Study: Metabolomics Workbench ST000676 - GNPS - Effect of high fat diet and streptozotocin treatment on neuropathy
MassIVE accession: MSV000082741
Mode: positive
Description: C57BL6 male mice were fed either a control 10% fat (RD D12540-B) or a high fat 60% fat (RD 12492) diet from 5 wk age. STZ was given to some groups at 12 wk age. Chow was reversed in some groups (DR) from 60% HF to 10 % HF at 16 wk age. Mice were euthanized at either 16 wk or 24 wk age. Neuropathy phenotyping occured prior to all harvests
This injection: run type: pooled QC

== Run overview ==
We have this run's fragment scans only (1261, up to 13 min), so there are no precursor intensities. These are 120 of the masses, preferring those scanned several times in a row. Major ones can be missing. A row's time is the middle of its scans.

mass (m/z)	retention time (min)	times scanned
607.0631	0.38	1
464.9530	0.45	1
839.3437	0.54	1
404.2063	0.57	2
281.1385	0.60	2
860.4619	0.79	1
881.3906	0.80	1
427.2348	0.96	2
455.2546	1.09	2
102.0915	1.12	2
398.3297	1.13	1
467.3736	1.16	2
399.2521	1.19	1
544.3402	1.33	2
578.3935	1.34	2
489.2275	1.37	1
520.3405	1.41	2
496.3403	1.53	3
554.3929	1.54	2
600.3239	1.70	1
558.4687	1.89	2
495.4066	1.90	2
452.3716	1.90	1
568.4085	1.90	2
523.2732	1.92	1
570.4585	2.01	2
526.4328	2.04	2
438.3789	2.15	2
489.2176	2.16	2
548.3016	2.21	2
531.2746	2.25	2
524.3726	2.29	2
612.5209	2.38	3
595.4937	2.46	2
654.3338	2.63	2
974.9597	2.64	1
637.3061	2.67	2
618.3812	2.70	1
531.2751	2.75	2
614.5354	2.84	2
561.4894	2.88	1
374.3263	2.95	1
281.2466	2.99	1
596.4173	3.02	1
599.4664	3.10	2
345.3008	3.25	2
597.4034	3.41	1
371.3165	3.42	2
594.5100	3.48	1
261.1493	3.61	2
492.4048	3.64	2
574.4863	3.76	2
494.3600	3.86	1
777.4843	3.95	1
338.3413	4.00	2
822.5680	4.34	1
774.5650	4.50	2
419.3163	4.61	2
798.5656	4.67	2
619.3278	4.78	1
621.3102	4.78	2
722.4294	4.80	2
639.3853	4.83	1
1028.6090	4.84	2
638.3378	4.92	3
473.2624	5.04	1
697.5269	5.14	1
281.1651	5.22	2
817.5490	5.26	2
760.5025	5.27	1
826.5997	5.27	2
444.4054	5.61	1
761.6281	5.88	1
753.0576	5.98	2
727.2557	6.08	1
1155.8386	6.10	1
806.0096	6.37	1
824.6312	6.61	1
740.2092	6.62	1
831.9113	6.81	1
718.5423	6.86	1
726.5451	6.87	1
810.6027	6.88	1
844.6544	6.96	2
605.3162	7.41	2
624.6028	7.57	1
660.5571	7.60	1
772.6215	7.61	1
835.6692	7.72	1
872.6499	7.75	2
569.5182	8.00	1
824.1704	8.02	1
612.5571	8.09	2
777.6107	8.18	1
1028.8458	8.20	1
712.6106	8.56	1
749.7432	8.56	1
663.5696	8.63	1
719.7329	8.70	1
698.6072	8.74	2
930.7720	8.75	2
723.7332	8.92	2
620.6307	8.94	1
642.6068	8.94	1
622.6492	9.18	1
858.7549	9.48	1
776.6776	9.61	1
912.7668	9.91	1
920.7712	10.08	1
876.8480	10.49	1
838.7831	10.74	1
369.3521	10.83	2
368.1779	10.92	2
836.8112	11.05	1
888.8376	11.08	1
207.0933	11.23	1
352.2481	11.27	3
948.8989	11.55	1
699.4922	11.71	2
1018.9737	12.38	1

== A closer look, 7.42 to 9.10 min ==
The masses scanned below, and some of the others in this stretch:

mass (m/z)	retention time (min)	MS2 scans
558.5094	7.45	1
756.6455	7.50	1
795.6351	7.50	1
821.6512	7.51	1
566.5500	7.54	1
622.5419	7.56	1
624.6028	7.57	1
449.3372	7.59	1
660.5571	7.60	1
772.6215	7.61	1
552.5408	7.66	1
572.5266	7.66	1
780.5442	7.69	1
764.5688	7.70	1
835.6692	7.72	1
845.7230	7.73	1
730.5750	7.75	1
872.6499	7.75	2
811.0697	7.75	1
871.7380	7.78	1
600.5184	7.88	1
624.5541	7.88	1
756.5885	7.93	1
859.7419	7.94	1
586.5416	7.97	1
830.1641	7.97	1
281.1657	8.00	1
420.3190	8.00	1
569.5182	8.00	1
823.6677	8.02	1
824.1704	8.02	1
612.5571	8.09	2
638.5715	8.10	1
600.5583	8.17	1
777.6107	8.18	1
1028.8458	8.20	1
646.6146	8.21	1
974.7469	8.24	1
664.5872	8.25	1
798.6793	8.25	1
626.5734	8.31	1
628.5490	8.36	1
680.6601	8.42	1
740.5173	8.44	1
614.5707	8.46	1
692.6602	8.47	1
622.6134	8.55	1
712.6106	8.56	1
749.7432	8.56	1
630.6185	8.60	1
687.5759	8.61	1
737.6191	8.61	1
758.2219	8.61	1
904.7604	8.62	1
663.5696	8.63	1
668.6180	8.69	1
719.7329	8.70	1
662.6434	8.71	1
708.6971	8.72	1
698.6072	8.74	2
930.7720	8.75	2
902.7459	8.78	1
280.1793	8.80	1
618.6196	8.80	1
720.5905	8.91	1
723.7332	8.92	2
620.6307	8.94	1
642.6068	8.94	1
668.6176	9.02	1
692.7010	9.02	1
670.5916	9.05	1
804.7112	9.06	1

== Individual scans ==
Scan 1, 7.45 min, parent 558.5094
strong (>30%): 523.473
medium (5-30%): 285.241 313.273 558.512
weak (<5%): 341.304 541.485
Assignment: Tentative composition C33H68NO5+.
Peak formulas, by exact mass: 558.512 = C33H68NO5+ precursor; 523.473 = C33H63O4+ loss of H2O + NH3; 313.273 = C19H37O3+

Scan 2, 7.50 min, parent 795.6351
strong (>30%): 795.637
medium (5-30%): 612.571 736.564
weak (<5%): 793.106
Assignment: Ion C44H89N2NaO6P+, likely [M+Na]+ of C44H89N2O6P; structure open.
Peak formulas, by exact mass: 795.637 = C44H89N2NaO6P+ precursor; 736.564 = C41H80NNaO6P+ loss of C3H9N

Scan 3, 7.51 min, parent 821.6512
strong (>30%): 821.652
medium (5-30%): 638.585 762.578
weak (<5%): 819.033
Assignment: Ion C46H91N2NaO6P+, likely [M+Na]+ of C46H91N2O6P; structure open. Class: Sphingolipids.
Peak formulas, by exact mass: 821.652 = C46H91N2NaO6P+ precursor; 762.578 = C43H82NNaO6P+ loss of C3H9N

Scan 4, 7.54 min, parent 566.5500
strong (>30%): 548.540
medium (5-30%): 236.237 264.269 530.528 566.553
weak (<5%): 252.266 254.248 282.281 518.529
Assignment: Ion C36H72NO3+, likely [M+H]+ of C36H71NO3; structure open. Class: Sphingolipids.
Peak formulas, by exact mass: 566.553 = C36H72NO3+ precursor; 548.540 = C36H70NO2+ loss of H2O; 530.528 = C36H68NO+ loss of 2 H2O; 264.269 = C18H34N+; 236.237 = C16H30N+

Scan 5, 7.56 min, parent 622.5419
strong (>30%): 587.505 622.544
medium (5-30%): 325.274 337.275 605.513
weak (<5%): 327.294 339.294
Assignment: Tentative composition C38H72NO5+.
Peak formulas, by exact mass: 622.544 = C38H72NO5+ precursor; 605.513 = C38H69O5+ loss of NH3; 587.505 = C38H67O4+ loss of H2O + NH3; 337.275 = C21H37O3+; 325.274 = C20H37O3+

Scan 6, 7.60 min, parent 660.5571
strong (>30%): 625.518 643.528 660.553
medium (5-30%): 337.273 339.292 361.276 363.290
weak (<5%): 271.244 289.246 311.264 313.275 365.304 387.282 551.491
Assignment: Ion C41H74NO5+, likely [M+NH4]+ of C41H70O5; structure open. Class: Glycerolipids.
Peak formulas, by exact mass: 660.553 = C41H74NO5+ precursor; 643.528 = C41H71O5+ loss of NH3; 625.518 = C41H69O4+ loss of H2O + NH3; 363.290 = C23H39O3+; 339.292 = C24H37N+•; 337.273 = C21H37O3+

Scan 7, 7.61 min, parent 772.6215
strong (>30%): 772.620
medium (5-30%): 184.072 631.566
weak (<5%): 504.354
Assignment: Tentative composition C44H87NO7P+. Class: Glycerophospholipids.
Peak formulas, by exact mass: 772.620 = C44H87NO7P+ precursor; 631.566 = C41H75O4+

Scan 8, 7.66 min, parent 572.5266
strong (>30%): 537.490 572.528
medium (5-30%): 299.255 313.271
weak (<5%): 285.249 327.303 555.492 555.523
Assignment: [M+NH4]+ of DG 31:0, C34H66O5; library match, given at the level the spectrum supports. Class: diacylglycerol.
Peak formulas, by exact mass: 572.528 = C34H70NO5+ precursor; 537.490 = C34H65O4+ loss of H2O + NH3

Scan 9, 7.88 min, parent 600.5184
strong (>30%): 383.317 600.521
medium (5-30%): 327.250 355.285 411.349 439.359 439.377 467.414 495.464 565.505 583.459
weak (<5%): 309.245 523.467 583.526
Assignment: Ion formula C35H70NO6+; adduct and structure open.
Peak formulas, by exact mass: 600.521 = C35H70NO6+ precursor; 467.414 = C32H53NO+•; 439.377 = C27H51O4+; 383.317 = C23H43O4+; 355.285 = C21H39O4+

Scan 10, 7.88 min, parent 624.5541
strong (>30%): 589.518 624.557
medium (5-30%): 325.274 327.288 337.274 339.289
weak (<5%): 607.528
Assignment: Fragments are those of a diacylglycerol. Mass fits DG 35:2, C38H70O5, as [M+NH4]+. Only the total of carbons and double bonds is known.
Peak formulas, by exact mass: 624.557 = C38H74NO5+ precursor; 607.528 = C38H71O5+ loss of NH3; 589.518 = C38H69O4+ loss of H2O + NH3; 339.289 = C21H39O3+; 337.274 = C21H37O3+; 327.288 = C20H39O3+; 325.274 = C20H37O3+

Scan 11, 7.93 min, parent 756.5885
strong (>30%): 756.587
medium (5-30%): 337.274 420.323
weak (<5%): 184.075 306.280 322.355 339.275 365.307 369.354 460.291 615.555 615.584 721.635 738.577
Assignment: Ion formula C43H83NO7P+; adduct and structure open. Class: Glycerophospholipids.
Peak formulas, by exact mass: 756.587 = C43H83NO7P+ precursor; 738.577 = C43H81NO6P+ loss of H2O; 615.584 = C38H80O3P+; 420.323 = C22H47NO4P+; 337.274 = C21H37O3+; 306.280 = C20H36NO+; 184.075 = C12H10NO+

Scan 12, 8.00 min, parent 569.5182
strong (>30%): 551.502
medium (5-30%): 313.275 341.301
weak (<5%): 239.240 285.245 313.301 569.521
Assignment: Tentative composition C35H69O5+.
Peak formulas, by exact mass: 551.502 = C35H67O4+ loss of H2O; 313.275 = C19H37O3+

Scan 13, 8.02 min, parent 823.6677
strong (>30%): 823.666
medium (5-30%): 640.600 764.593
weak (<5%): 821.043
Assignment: Ion C46H93N2NaO6P+, likely [M+Na]+ of C46H93N2O6P; structure open. Class: Sphingolipids.
Peak formulas, by exact mass: 823.666 = C46H93N2NaO6P+ precursor; 764.593 = C43H84NNaO6P+ loss of C3H9N

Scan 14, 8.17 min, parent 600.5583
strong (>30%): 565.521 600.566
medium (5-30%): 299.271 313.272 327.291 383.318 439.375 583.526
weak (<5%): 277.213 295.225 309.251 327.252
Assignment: [M+NH4]+ of DG 16:0_17:0, C36H70O5 (rule-based lipid annotation). Branching and the place of the chain on the backbone are not determined.
Peak formulas, by exact mass: 565.521 = C36H69O4+ loss of H2O + NH3; 327.291 = C20H39O3+

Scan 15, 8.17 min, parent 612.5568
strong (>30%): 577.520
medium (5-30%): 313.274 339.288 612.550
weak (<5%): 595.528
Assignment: Ion C37H74NO5+, likely [M+NH4]+ of C37H70O5; structure open.
Peak formulas, by exact mass: 612.550 = C37H74NO5+ precursor; 577.520 = C37H69O4+ loss of H2O + NH3; 339.288 = C21H39O3+; 313.274 = C19H37O3+

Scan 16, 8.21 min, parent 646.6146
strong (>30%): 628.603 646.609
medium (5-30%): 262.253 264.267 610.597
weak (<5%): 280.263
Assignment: Ion formula C42H80NO3+; adduct and structure open.
Peak formulas, by exact mass: 646.609 = C42H80NO3+ precursor; 628.603 = C42H78NO2+ loss of H2O; 264.267 = C18H34N+; 262.253 = C18H32N+

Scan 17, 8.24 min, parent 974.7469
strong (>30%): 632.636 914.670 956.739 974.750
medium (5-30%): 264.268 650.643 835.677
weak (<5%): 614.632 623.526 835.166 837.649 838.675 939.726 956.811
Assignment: Ion C54H104NO13+, likely [M+H]+ of C54H103NO13; structure open. Class: Sphingolipids.
Peak formulas, by exact mass: 974.750 = C54H104NO13+ precursor; 956.739 = C54H102NO12+ loss of H2O; 914.670 = C51H94O13+•; 838.675 = C49H92NO9+; 650.643 = C42H84NO3+; 632.636 = C42H82NO2+; 623.526 = C38H71O6+; 264.268 = C18H34N+

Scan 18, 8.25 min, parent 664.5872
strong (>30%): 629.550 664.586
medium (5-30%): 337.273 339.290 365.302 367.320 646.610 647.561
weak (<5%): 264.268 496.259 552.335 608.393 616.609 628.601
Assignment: Ion C41H78NO5+, likely [M+NH4]+ of C41H74O5; structure open. Class: Glycerolipids.
Peak formulas, by exact mass: 664.586 = C41H78NO5+ precursor; 647.561 = C41H75O5+ loss of NH3; 629.550 = C41H73O4+ loss of H2O + NH3; 367.320 = C23H43O3+; 339.290 = C21H39O3+; 337.273 = C21H37O3+

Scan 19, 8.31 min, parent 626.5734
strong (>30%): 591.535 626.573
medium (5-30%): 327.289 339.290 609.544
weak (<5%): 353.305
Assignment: Ion C38H76NO5+, likely [M+NH4]+ of C38H72O5; structure open. Class: Glycerolipids.
Peak formulas, by exact mass: 626.573 = C38H76NO5+ precursor; 609.544 = C38H73O5+ loss of NH3; 591.535 = C38H71O4+ loss of H2O + NH3; 339.290 = C21H39O3+; 327.289 = C20H39O3+

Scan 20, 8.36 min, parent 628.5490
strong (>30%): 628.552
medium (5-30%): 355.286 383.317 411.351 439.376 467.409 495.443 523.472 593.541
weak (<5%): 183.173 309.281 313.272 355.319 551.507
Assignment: Ion formula C37H74NO6+; adduct and structure open.
Peak formulas, by exact mass: 628.552 = C37H74NO6+ precursor; 523.472 = C33H63O4+; 495.443 = C31H59O4+; 467.409 = C29H55O4+; 439.376 = C27H51O4+; 383.317 = C23H43O4+; 355.319 = C22H43O3+; 355.286 = C21H39O4+

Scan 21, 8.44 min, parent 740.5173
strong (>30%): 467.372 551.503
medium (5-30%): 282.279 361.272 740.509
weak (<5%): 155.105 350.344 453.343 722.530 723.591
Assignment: Tentatively CCC=CCC=CCC=CCC=CCCCCCCC(=O)OCC(O)COP(=O)(O)OCCNC(=O)CCCCCCCCCCCCCCC or a related isomer (C41H74NO8P, [M+H]+). Class: Glycerophospholipids.
Peak formulas, by exact mass: 551.503 = C35H67O4+; 467.372 = C28H51O5+; 361.272 = C23H37O3+; 282.279 = C18H36NO+

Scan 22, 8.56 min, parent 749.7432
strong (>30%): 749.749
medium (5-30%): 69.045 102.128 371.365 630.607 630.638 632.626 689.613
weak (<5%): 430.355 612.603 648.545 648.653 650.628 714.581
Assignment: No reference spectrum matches. No formula scored well. Low-mass fragments fit 102.128 C6H16N+, 69.045 C3H5N2+.

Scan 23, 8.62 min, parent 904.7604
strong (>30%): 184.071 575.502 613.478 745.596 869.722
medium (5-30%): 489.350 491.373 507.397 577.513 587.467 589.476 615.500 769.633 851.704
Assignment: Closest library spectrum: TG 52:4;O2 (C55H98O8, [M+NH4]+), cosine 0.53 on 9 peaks; too weak to name it. No formula scored well. Neutral losses: H2O + NH3 to 869.722.

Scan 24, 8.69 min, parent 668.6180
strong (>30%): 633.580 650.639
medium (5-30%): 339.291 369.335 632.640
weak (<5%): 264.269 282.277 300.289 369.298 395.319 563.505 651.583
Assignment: Ion C41H82NO5+, likely [M+NH4]+ of C41H78O5; structure open. Class: Glycerolipids. This scan alone may not settle the call.
Peak formulas, by exact mass: 633.580 = C41H77O4+ loss of H2O + NH3; 369.335 = C23H45O3+; 339.291 = C21H39O3+

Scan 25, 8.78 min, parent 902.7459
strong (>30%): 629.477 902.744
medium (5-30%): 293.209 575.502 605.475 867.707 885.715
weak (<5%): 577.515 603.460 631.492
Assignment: Tentative composition C55H100NO8+.
Peak formulas, by exact mass: 902.744 = C55H100NO8+ precursor; 885.715 = C55H97O8+ loss of NH3; 867.707 = C55H95O7+ loss of H2O + NH3; 631.492 = C39H67O6+; 629.477 = C39H65O6+; 605.475 = C37H65O6+; 603.460 = C37H63O6+; 575.502 = C37H67O4+

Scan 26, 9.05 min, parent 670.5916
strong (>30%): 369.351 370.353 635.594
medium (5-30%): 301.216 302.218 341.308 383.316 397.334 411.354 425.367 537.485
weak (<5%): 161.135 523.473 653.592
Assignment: Tentative composition C42H81KNO2+. This ion alone may not settle the call.

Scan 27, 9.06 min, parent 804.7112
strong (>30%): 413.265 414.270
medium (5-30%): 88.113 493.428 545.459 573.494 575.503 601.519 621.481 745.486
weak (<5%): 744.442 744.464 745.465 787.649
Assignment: Tentative composition C50H94NO6+.

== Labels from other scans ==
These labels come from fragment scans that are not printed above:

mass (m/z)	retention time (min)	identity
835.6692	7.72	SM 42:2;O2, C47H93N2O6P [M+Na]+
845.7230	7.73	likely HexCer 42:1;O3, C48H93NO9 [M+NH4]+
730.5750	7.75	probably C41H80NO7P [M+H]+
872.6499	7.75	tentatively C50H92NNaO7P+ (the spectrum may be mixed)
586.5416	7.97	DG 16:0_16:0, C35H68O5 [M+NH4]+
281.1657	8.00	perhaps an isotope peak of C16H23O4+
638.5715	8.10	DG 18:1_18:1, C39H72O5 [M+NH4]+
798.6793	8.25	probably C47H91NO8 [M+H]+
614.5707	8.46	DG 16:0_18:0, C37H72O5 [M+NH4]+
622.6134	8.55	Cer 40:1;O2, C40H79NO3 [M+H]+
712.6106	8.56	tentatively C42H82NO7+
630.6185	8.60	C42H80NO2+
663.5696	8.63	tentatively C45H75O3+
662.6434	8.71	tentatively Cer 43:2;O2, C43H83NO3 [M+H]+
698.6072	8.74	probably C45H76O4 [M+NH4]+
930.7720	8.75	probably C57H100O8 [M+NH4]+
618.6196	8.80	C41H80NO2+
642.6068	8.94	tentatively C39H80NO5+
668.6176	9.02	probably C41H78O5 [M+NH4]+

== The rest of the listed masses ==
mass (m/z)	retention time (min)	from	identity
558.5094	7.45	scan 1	tentatively C33H68NO5+
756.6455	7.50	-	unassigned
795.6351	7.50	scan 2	probably C44H89N2O6P [M+Na]+
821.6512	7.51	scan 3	probably C46H91N2O6P [M+Na]+
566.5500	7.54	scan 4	probably C36H71NO3 [M+H]+
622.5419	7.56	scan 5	tentatively C38H72NO5+
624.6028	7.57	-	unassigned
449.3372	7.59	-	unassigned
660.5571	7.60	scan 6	probably C41H70O5 [M+NH4]+
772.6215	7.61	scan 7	tentatively C44H87NO7P+
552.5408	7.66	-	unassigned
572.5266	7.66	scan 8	putatively DG 31:0, C34H66O5 [M+NH4]+
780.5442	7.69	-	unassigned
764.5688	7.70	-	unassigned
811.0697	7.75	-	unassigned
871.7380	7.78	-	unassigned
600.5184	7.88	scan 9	C35H70NO6+
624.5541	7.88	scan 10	DG 35:2, C38H70O5 [M+NH4]+
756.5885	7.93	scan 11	C43H83NO7P+
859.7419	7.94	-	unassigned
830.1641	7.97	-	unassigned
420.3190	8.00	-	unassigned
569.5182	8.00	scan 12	tentatively C35H69O5+
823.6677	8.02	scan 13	probably C46H93N2O6P [M+Na]+
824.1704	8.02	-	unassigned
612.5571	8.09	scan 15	probably C37H70O5 [M+NH4]+
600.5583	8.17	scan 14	DG 16:0_17:0, C36H70O5 [M+NH4]+
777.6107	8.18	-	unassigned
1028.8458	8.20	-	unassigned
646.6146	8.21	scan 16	C42H80NO3+
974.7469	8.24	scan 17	probably C54H103NO13 [M+H]+
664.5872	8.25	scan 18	probably C41H74O5 [M+NH4]+
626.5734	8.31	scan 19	probably C38H72O5 [M+NH4]+
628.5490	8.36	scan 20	C37H74NO6+
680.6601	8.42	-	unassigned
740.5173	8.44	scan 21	tentatively CCC=CCC=CCC=CCC=CCCCCCCC(=O)OCC(O)COP(=O)(O)OCCNC(=O)CCCCCCCCCCCCCCC or an isomer, C41H74NO8P [M+H]+
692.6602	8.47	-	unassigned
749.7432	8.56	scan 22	unassigned
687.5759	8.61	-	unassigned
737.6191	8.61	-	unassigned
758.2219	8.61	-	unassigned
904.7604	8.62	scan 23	unassigned
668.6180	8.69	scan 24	probably C41H78O5 [M+NH4]+
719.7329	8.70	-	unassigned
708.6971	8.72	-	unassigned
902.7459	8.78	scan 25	tentatively C55H100NO8+
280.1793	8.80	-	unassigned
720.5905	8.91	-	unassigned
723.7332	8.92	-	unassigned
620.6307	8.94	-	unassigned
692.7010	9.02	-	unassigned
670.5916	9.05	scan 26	tentatively C42H81KNO2+
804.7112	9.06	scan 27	tentatively C50H94NO6+